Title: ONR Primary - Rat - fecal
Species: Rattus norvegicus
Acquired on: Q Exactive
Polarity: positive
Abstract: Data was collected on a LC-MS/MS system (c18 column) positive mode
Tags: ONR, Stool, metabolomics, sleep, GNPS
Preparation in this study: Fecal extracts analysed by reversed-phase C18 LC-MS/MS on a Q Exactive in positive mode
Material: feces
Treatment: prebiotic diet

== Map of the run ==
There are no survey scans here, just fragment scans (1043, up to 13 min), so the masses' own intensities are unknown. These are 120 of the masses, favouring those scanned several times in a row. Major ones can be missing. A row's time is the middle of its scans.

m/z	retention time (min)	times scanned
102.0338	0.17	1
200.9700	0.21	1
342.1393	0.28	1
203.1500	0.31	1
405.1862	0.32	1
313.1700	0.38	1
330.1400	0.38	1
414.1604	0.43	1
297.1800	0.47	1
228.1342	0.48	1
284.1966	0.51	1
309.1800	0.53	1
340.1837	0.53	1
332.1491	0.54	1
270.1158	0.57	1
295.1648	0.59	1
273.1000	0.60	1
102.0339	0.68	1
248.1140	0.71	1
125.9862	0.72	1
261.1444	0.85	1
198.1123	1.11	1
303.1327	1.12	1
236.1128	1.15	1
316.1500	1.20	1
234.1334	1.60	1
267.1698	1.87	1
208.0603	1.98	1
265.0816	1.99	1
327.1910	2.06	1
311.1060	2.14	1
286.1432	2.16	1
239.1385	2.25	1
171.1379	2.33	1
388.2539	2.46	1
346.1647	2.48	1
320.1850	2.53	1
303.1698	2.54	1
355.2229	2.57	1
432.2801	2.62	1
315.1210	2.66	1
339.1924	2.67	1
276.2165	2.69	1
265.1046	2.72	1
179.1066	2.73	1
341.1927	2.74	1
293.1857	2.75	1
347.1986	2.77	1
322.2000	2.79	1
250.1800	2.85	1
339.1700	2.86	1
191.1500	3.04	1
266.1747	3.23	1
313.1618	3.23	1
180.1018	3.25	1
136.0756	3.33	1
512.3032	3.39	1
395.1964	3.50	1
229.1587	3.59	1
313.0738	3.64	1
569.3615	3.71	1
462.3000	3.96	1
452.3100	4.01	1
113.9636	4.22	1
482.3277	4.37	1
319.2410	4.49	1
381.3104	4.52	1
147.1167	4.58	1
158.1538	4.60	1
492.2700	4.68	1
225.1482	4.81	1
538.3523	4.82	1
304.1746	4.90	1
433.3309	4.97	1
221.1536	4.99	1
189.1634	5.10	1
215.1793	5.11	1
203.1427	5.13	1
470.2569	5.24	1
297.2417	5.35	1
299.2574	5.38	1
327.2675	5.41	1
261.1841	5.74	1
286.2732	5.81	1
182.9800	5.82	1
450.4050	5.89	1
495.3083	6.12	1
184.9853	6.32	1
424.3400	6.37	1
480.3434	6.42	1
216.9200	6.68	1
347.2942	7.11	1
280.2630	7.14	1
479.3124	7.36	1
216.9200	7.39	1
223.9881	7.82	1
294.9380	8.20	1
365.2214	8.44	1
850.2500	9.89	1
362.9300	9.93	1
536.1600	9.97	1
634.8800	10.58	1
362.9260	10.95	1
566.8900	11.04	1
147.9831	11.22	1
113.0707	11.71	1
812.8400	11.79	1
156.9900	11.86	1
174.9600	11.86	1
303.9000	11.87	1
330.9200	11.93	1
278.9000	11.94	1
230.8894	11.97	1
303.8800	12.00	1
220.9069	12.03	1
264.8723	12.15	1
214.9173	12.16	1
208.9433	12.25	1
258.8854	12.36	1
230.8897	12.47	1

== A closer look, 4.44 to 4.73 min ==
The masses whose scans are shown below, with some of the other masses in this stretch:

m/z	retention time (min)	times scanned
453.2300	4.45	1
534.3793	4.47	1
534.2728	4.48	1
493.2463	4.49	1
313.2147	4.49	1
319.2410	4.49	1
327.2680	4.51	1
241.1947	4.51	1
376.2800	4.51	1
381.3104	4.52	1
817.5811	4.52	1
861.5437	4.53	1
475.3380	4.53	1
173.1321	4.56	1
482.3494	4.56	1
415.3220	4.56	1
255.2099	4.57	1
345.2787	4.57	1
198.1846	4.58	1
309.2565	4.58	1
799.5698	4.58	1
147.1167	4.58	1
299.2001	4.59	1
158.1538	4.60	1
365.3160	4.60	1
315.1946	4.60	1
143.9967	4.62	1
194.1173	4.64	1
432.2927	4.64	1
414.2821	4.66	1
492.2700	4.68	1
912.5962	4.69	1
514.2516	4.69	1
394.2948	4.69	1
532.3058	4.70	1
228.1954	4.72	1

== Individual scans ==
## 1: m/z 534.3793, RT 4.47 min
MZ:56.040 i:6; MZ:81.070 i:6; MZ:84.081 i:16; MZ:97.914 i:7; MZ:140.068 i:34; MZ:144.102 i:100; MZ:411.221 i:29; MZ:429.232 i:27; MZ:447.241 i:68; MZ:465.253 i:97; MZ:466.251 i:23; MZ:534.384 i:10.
Low-mass fragments fit 144.102 C7H14NO2+, 84.081 C5H10N+, 81.070 C6H9+. Often a marker: 84.081 (lysine or pipecolate immonium); isomers are possible.

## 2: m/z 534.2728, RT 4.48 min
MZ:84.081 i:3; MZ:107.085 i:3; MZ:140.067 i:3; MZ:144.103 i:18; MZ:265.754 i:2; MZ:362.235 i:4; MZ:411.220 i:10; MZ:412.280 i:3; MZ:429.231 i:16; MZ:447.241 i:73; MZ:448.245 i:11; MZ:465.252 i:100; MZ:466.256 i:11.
Low-mass fragments fit 144.103 C7H14NO2+. Ranked ion formulas (unconfirmed): C25H44NO9S+, score 0.38.

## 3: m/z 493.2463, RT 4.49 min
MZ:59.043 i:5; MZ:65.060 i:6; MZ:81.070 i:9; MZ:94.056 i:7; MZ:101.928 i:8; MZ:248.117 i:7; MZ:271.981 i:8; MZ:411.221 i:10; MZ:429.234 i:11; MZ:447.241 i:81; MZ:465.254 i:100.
Losses from the precursor: CH2O2 to 447.241. Low-mass fragments fit 81.070 C6H9+.

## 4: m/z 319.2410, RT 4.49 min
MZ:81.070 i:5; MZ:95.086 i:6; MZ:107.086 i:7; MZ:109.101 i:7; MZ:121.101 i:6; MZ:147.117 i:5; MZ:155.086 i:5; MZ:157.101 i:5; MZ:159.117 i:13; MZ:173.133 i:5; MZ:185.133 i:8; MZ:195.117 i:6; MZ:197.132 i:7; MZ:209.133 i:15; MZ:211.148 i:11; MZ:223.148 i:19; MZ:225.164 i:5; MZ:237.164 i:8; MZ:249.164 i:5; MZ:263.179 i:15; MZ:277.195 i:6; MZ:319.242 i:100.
Best ion formula, uncertain: C24H31+.
Annotated peaks: 81.070 C6H9+; 95.086 C7H11+; 107.086 C8H11+; 109.101 C8H13+; 121.101 C9H13+; 147.117 C11H15+; 155.086 C12H11+; 157.101 C12H13+; 159.117 C12H15+; 173.133 C13H17+; 185.133 C14H17+; 195.117 C15H15+; 197.132 C15H17+; 209.133 C16H17+; 211.148 C16H19+; 223.148 C17H19+ (loss of C7H12); 225.164 C17H21+ (loss of C7H10); 237.164 C18H21+ (loss of C6H10); 249.164 C19H21+ (loss of C5H10); 263.179 C20H23+ (loss of C4H8); 277.195 C21H25+ (loss of C3H6); 319.242 C24H31+ (precursor)

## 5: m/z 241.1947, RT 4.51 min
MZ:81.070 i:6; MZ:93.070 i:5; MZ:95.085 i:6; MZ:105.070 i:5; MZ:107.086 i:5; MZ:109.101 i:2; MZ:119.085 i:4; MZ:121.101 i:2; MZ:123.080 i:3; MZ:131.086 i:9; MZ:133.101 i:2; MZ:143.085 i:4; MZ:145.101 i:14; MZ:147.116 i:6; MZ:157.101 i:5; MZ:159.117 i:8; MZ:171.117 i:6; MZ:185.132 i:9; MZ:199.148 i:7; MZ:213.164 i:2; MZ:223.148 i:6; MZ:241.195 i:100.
Likely formula C18H28O2 ([M+H-2H2O]+, ion C18H25+).
Annotated peaks: 81.070 C6H9+; 93.070 C7H9+; 95.085 C7H11+; 105.070 C8H9+; 107.086 C8H11+; 109.101 C8H13+; 119.085 C9H11+; 121.101 C9H13+; 131.086 C10H11+; 133.101 C10H13+; 143.085 C11H11+ (loss of C7H14); 145.101 C11H13+ (loss of C7H12); 147.116 C11H15+ (loss of C7H10); 157.101 C12H13+ (loss of C6H12); 159.117 C12H15+ (loss of C6H10); 171.117 C13H15+ (loss of C5H10); 185.132 C14H17+ (loss of C4H8); 199.148 C15H19+ (loss of C3H6); 213.164 C16H21+ (loss of C2H4); 241.195 C18H25+ (precursor)
Possible structures (probability): 19 norandrosterone, CC12CCC3C4CCC(O)CC4CCC3C1CCC2=O as [M+H-2H2O]+ 26%; CC1=C2CCC3C4=C(CCC3C2CC1)CC(O)CC4 as [M+H-H2O]+ 8%; CC12CCC3C4=C(CCCC4)CCC3C1CCC2=O as [M+H-H2O]+ 3%; other 63%

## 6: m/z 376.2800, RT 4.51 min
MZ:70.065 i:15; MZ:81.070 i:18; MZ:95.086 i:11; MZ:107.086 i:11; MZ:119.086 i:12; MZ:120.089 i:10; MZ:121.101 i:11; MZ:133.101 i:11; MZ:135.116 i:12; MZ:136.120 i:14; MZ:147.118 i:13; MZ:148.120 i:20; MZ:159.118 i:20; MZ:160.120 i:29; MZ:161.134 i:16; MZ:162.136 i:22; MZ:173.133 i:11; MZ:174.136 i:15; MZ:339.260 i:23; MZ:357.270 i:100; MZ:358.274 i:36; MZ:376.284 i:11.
Low-mass fragments fit 173.133 C13H17+, 135.116 C10H15+, 133.101 C10H13+, 121.101 C9H13+, 119.086 C9H11+, 107.086 C8H11+, 95.086 C7H11+, 81.070 C6H9+, 70.065 C4H8N+.

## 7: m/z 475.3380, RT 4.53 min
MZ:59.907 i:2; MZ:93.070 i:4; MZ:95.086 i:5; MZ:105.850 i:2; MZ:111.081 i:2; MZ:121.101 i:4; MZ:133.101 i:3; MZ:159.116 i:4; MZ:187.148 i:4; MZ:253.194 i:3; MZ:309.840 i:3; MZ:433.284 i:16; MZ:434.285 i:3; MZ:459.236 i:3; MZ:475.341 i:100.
Low-mass fragments fit 133.101 C10H13+, 121.101 C9H13+, 111.081 C7H11O+, 95.086 C7H11+, 93.070 C7H9+.

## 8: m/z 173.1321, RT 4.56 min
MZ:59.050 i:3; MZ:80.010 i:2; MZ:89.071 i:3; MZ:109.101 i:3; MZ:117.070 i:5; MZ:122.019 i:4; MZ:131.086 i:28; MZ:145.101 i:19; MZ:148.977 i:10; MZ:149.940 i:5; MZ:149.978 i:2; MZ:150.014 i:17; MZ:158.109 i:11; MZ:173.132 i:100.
The ion is C13H17+. A better scan would help confirm this.
Annotated peaks: 109.101 C8H13+ (loss of C5H4); 117.070 C9H9+ (loss of C4H8); 131.086 C10H11+ (loss of C3H6); 145.101 C11H13+ (loss of C2H4); 158.109 C12H14+•; 173.132 C13H17+ (precursor)
Possible structures (probability): 1,4,4-trimethyl-2,3-dihydronaphthalen-1-ol, CC1(C)CCC(C)(O)c2ccccc21 as [M+H-H2O]+ 16%; 1,1,6-Trimethyl-1,2-dihydronaphthalene, Cc1ccc2c(c1)C=CCC2(C)C as [M+H]+ 5%; 2-(5,6,7,8-tetrahydronaphthalen-2-yl)propan-2-ol, CC(C)(O)c1ccc2c(c1)CCCC2 as [M+H-H2O]+ 4%; other 75%

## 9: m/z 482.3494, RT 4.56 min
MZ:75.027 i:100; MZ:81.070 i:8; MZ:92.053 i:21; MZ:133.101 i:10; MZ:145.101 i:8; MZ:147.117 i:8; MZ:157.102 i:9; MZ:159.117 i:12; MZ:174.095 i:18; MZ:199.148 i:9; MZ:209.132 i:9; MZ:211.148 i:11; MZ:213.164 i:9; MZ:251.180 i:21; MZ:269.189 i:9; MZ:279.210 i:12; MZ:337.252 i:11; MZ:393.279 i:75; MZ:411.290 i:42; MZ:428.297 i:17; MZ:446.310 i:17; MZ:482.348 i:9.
Best ion formula, uncertain: C27H48NO6+. A better scan would help confirm this.

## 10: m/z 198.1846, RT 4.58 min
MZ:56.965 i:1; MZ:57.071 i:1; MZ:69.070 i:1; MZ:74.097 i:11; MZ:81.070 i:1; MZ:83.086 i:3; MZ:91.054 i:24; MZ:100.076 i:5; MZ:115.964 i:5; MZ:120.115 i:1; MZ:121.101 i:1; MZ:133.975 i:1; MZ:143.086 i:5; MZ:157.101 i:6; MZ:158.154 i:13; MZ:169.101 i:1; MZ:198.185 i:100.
Likely formula C12H23NO ([M+H]+, ion C12H24NO+).
Annotated peaks: 57.071 C4H9+; 69.070 C5H9+; 74.097 C4H12N+; 81.070 C6H9+; 83.086 C6H11+; 91.054 C7H7+; 100.076 C5H10NO+ (loss of C7H14); 121.101 C9H13+; 158.154 C9H20NO+ (loss of C3H4); 198.185 C12H24NO+ (precursor)

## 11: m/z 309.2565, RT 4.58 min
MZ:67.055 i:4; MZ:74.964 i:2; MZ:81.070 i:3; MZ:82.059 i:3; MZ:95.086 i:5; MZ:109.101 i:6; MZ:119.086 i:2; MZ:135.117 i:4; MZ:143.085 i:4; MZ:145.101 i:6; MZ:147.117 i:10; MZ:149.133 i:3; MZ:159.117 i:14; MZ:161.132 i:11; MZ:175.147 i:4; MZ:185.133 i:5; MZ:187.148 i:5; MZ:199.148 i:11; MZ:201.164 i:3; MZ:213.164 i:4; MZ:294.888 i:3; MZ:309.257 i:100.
Best ion formula, uncertain: C23H33+. This ion alone may not settle the call.
Annotated peaks: 67.055 C5H7+; 81.070 C6H9+; 95.086 C7H11+; 109.101 C8H13+; 119.086 C9H11+; 135.117 C10H15+; 143.085 C11H11+; 145.101 C11H13+; 147.117 C11H15+; 149.133 C11H17+; 159.117 C12H15+; 161.132 C12H17+; 175.147 C13H19+; 185.133 C14H17+; 187.148 C14H19+; 199.148 C15H19+; 201.164 C15H21+; 213.164 C16H21+ (loss of C7H12); 309.257 C23H33+ (precursor)

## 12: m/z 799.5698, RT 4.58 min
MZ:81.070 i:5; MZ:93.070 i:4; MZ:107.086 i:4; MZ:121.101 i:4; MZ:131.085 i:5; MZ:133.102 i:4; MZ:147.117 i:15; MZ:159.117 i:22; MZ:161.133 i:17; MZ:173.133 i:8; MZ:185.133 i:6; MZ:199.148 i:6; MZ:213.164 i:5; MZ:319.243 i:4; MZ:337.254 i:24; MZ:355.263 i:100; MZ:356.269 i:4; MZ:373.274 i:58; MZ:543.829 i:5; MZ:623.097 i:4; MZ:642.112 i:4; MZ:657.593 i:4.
Best ion formula, uncertain: C48H79O9+. This ion alone may not settle the call.
Annotated peaks: 81.070 C6H9+; 107.086 C8H11+; 121.101 C9H13+; 131.085 C10H11+; 147.117 C11H15+; 159.117 C12H15+; 161.133 C12H17+; 173.133 C13H17+; 185.133 C14H17+; 199.148 C15H19+; 213.164 C16H21+; 319.243 C24H31+; 337.254 C24H33O+; 355.263 C24H35O2+; 373.274 C24H37O3+

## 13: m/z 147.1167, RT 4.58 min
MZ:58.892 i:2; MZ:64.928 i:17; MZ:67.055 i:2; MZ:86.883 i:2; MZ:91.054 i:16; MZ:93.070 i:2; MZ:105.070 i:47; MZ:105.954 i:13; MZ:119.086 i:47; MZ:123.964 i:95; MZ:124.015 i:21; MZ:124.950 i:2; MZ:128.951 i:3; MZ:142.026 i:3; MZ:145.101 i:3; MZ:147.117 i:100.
Best ion formula, uncertain: C11H15+.

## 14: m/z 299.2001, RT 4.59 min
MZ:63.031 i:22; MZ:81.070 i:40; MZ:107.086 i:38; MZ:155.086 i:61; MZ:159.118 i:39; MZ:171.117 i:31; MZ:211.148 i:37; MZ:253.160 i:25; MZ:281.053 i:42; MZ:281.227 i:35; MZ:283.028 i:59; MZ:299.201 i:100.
Best ion formula, uncertain: C20H27O2+.
Annotated peaks: 81.070 C6H9+; 107.086 C8H11+; 155.086 C12H11+; 159.118 C12H15+; 171.117 C13H15+; 211.148 C16H19+ (loss of C4H8O2); 253.160 C18H21O+ (loss of C2H6O); 299.201 C20H27O2+ (precursor)
Possible structures (probability): CCC12CCC3C(C=CC4=CC(=O)CCC43C)C1CCC2=O as [M+H]+ 22%; Cyrneine a, CC(C)C1=C2C3=CC=C(C=O)CC(O)C3(C)CCC2(C)C(O)C1 as [M+H-H2O]+ 4%; C=C1C(=C)C2C3COC(=O)C3(C)CCC2C2(C)CCCC=C12 as [M+H]+ 3%; other 71%

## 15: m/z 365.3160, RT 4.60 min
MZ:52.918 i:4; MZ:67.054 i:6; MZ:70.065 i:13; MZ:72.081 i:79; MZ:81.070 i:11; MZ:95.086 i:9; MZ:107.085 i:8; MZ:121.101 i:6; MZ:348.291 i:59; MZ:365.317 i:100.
A weak lead: FA 18:3;O amide of putrescine, C22H40N2O2, [M+H]+.
Annotated peaks: 67.054 C5H7+; 70.065 C4H8N+; 72.081 C4H10N+; 81.070 C6H9+; 95.086 C7H11+; 107.085 C8H11+; 121.101 C9H13+; 348.291 C22H38NO2+ (loss of NH3); 365.317 C22H41N2O2+ (precursor)

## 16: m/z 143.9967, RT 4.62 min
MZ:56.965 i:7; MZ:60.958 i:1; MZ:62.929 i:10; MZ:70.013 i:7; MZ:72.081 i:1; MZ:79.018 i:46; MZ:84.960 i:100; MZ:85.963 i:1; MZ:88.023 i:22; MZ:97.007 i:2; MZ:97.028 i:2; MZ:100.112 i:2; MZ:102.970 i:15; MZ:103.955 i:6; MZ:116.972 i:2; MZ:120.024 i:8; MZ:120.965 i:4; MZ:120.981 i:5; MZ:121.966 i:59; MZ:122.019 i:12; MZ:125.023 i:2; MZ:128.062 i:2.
Likely inorganic or metal-containing ion. A better scan would help confirm this.

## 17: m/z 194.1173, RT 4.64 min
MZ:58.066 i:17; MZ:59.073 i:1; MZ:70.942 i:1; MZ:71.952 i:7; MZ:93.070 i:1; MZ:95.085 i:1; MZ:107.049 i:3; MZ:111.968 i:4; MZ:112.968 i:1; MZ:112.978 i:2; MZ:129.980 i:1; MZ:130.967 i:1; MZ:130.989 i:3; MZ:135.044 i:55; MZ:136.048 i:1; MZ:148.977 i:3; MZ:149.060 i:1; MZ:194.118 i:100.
Likely formula C11H16NO2 ([M]+, ion C11H16NO2+).
Annotated peaks: 58.066 C3H8N+; 107.049 C7H7O+ (loss of C4H9NO); 135.044 C8H7O2+ (loss of C3H9N); 194.118 C11H16NO2+ (precursor)
Possible structures for C11H16NO2 [M]+ (probability): (4-carboxyphenyl)methyl-trimethylazanium, C[N+](C)(C)Cc1ccc(C(=O)O)cc1 48%; (3-carboxyphenyl)methyl-trimethylazanium, C[N+](C)(C)Cc1cccc(C(=O)O)c1 3%; other 49%

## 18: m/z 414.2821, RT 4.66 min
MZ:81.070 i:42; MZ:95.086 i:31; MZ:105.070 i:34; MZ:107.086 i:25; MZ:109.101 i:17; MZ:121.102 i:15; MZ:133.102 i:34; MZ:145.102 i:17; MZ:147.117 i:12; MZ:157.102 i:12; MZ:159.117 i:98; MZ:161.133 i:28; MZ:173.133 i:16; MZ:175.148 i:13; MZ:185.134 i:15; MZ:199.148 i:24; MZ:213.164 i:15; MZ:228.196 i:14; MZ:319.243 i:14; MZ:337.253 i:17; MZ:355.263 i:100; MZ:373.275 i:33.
Best ion formula, uncertain: C26H40NOS+. This ion alone may not settle the call.
Annotated peaks: 81.070 C6H9+; 95.086 C7H11+; 105.070 C8H9+; 107.086 C8H11+; 109.101 C8H13+; 121.102 C9H13+; 133.102 C10H13+; 145.102 C11H13+; 147.117 C11H15+; 157.102 C12H13+; 159.117 C12H15+; 161.133 C12H17+; 173.133 C13H17+; 175.148 C13H19+; 199.148 C15H19+; 213.164 C16H21+; 319.243 C24H31+; 337.253 C24H33O+ (loss of C2H7NS)

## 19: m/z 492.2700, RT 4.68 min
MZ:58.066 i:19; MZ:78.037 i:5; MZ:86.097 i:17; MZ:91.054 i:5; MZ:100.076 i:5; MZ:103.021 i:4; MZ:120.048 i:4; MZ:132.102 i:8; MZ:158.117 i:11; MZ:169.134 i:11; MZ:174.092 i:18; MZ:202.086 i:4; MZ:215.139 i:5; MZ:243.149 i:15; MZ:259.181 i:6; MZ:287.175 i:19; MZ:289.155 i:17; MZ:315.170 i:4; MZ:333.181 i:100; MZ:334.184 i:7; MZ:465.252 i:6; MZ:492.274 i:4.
Best ion formula, uncertain: C25H38N3O7+.
Annotated peaks: 58.066 C3H8N+; 86.097 C5H12N+; 91.054 C7H7+; 100.076 C5H10NO+; 132.102 C6H14NO2+; 158.117 C8H16NO2+; 169.134 C9H17N2O+; 174.092 C11H12NO+; 202.086 C12H12NO2+; 215.139 C10H19N2O3+; 243.149 C15H19N2O+; 259.181 C16H23N2O+; 287.175 C17H23N2O2+; 289.155 C16H21N2O3+; 315.170 C18H23N2O3+; 333.181 C18H25N2O4+; 492.274 C25H38N3O7+ (precursor)

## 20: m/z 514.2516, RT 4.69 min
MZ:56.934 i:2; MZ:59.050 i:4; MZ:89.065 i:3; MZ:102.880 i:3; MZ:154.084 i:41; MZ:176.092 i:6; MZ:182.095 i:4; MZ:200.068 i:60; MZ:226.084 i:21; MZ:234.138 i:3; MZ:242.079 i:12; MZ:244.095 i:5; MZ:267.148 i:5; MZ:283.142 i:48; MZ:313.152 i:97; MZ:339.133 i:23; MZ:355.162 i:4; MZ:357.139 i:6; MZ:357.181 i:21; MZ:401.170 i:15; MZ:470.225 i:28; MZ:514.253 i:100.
Likely formula C25H37N3O7 ([M+Na]+, ion C25H37N3NaO7+). This ion alone may not settle the call.
Annotated peaks: 154.084 C6H13NNaO2+; 176.092 C7H14NO4+; 182.095 C11H13NNa+; 200.068 C10H11NNaO2+; 226.084 C12H13NNaO2+; 242.079 C12H13NNaO3+; 244.095 C12H15NNaO3+; 267.148 C17H19N2O+; 283.142 C15H20N2NaO2+; 313.152 C16H22N2NaO3+; 355.162 C18H24N2NaO4+; 357.181 C20H25N2O4+; 401.170 C21H25N2O6+; 470.225 C23H33N3NaO6+ (loss of C2H4O); 514.253 C25H37N3NaO7+ (precursor)

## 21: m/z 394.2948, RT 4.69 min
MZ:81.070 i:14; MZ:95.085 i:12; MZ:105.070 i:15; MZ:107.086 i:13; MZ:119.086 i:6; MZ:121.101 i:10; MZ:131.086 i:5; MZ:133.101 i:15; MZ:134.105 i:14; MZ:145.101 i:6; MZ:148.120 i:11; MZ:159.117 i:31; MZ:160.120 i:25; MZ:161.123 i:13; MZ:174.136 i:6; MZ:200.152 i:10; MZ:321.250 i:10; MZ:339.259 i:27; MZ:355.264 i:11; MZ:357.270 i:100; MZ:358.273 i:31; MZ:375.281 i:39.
Low-mass fragments fit 159.117 C12H15+, 145.101 C11H13+, 133.101 C10H13+, 131.086 C10H11+, 121.101 C9H13+, 119.086 C9H11+, 107.086 C8H11+, 105.070 C8H9+, 95.085 C7H11+, 81.070 C6H9+.

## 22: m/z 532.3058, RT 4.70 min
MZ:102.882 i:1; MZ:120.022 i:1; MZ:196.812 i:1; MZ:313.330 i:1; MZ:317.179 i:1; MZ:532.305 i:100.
The ion is C28H47NNaO5S+. This ion alone may not settle the call.

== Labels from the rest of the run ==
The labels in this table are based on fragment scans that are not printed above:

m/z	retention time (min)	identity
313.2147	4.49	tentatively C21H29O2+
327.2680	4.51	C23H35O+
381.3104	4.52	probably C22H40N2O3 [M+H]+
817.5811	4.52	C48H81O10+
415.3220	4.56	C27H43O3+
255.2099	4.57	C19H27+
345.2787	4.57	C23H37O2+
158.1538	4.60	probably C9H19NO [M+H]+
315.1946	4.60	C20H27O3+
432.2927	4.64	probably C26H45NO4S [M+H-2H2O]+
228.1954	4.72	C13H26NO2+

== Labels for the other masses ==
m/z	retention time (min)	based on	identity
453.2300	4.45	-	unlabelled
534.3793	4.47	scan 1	unlabelled
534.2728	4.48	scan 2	unlabelled
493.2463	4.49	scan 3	unlabelled
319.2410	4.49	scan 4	tentatively C24H31+
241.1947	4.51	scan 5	probably C18H28O2 [M+H-2H2O]+
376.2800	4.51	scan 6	unlabelled
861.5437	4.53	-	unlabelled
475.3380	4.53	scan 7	unlabelled
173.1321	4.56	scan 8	probably C13H17+
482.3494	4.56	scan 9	tentatively C27H48NO6+
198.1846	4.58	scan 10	probably C12H23NO [M+H]+
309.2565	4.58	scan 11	tentatively C23H33+
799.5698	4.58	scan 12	tentatively C48H79O9+
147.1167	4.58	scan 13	tentatively C11H15+
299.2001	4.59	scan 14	tentatively C20H27O2+
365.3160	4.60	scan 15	tentatively FA 18:3;O amide of putrescine, C22H40N2O2 [M+H]+
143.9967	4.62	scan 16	probably an inorganic or metal-containing ion
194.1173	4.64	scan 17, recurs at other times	probably C11H16NO2 [M]+ (perhaps background, or a peak's tail)
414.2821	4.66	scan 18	tentatively C26H40NOS+
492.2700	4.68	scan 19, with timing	probably [M+H]+ of the molecule that gives 514.2516 (C25H37N3O7)
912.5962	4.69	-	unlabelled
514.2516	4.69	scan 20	probably C25H37N3O7 [M+Na]+
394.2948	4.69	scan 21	unlabelled
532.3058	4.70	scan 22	probably C28H47NNaO5S+

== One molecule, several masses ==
- At 4.69 min, 2 masses probably come from one molecule, C25H37N3O7: 514.2516 [M+Na]+ and 492.2700 [M+H]+.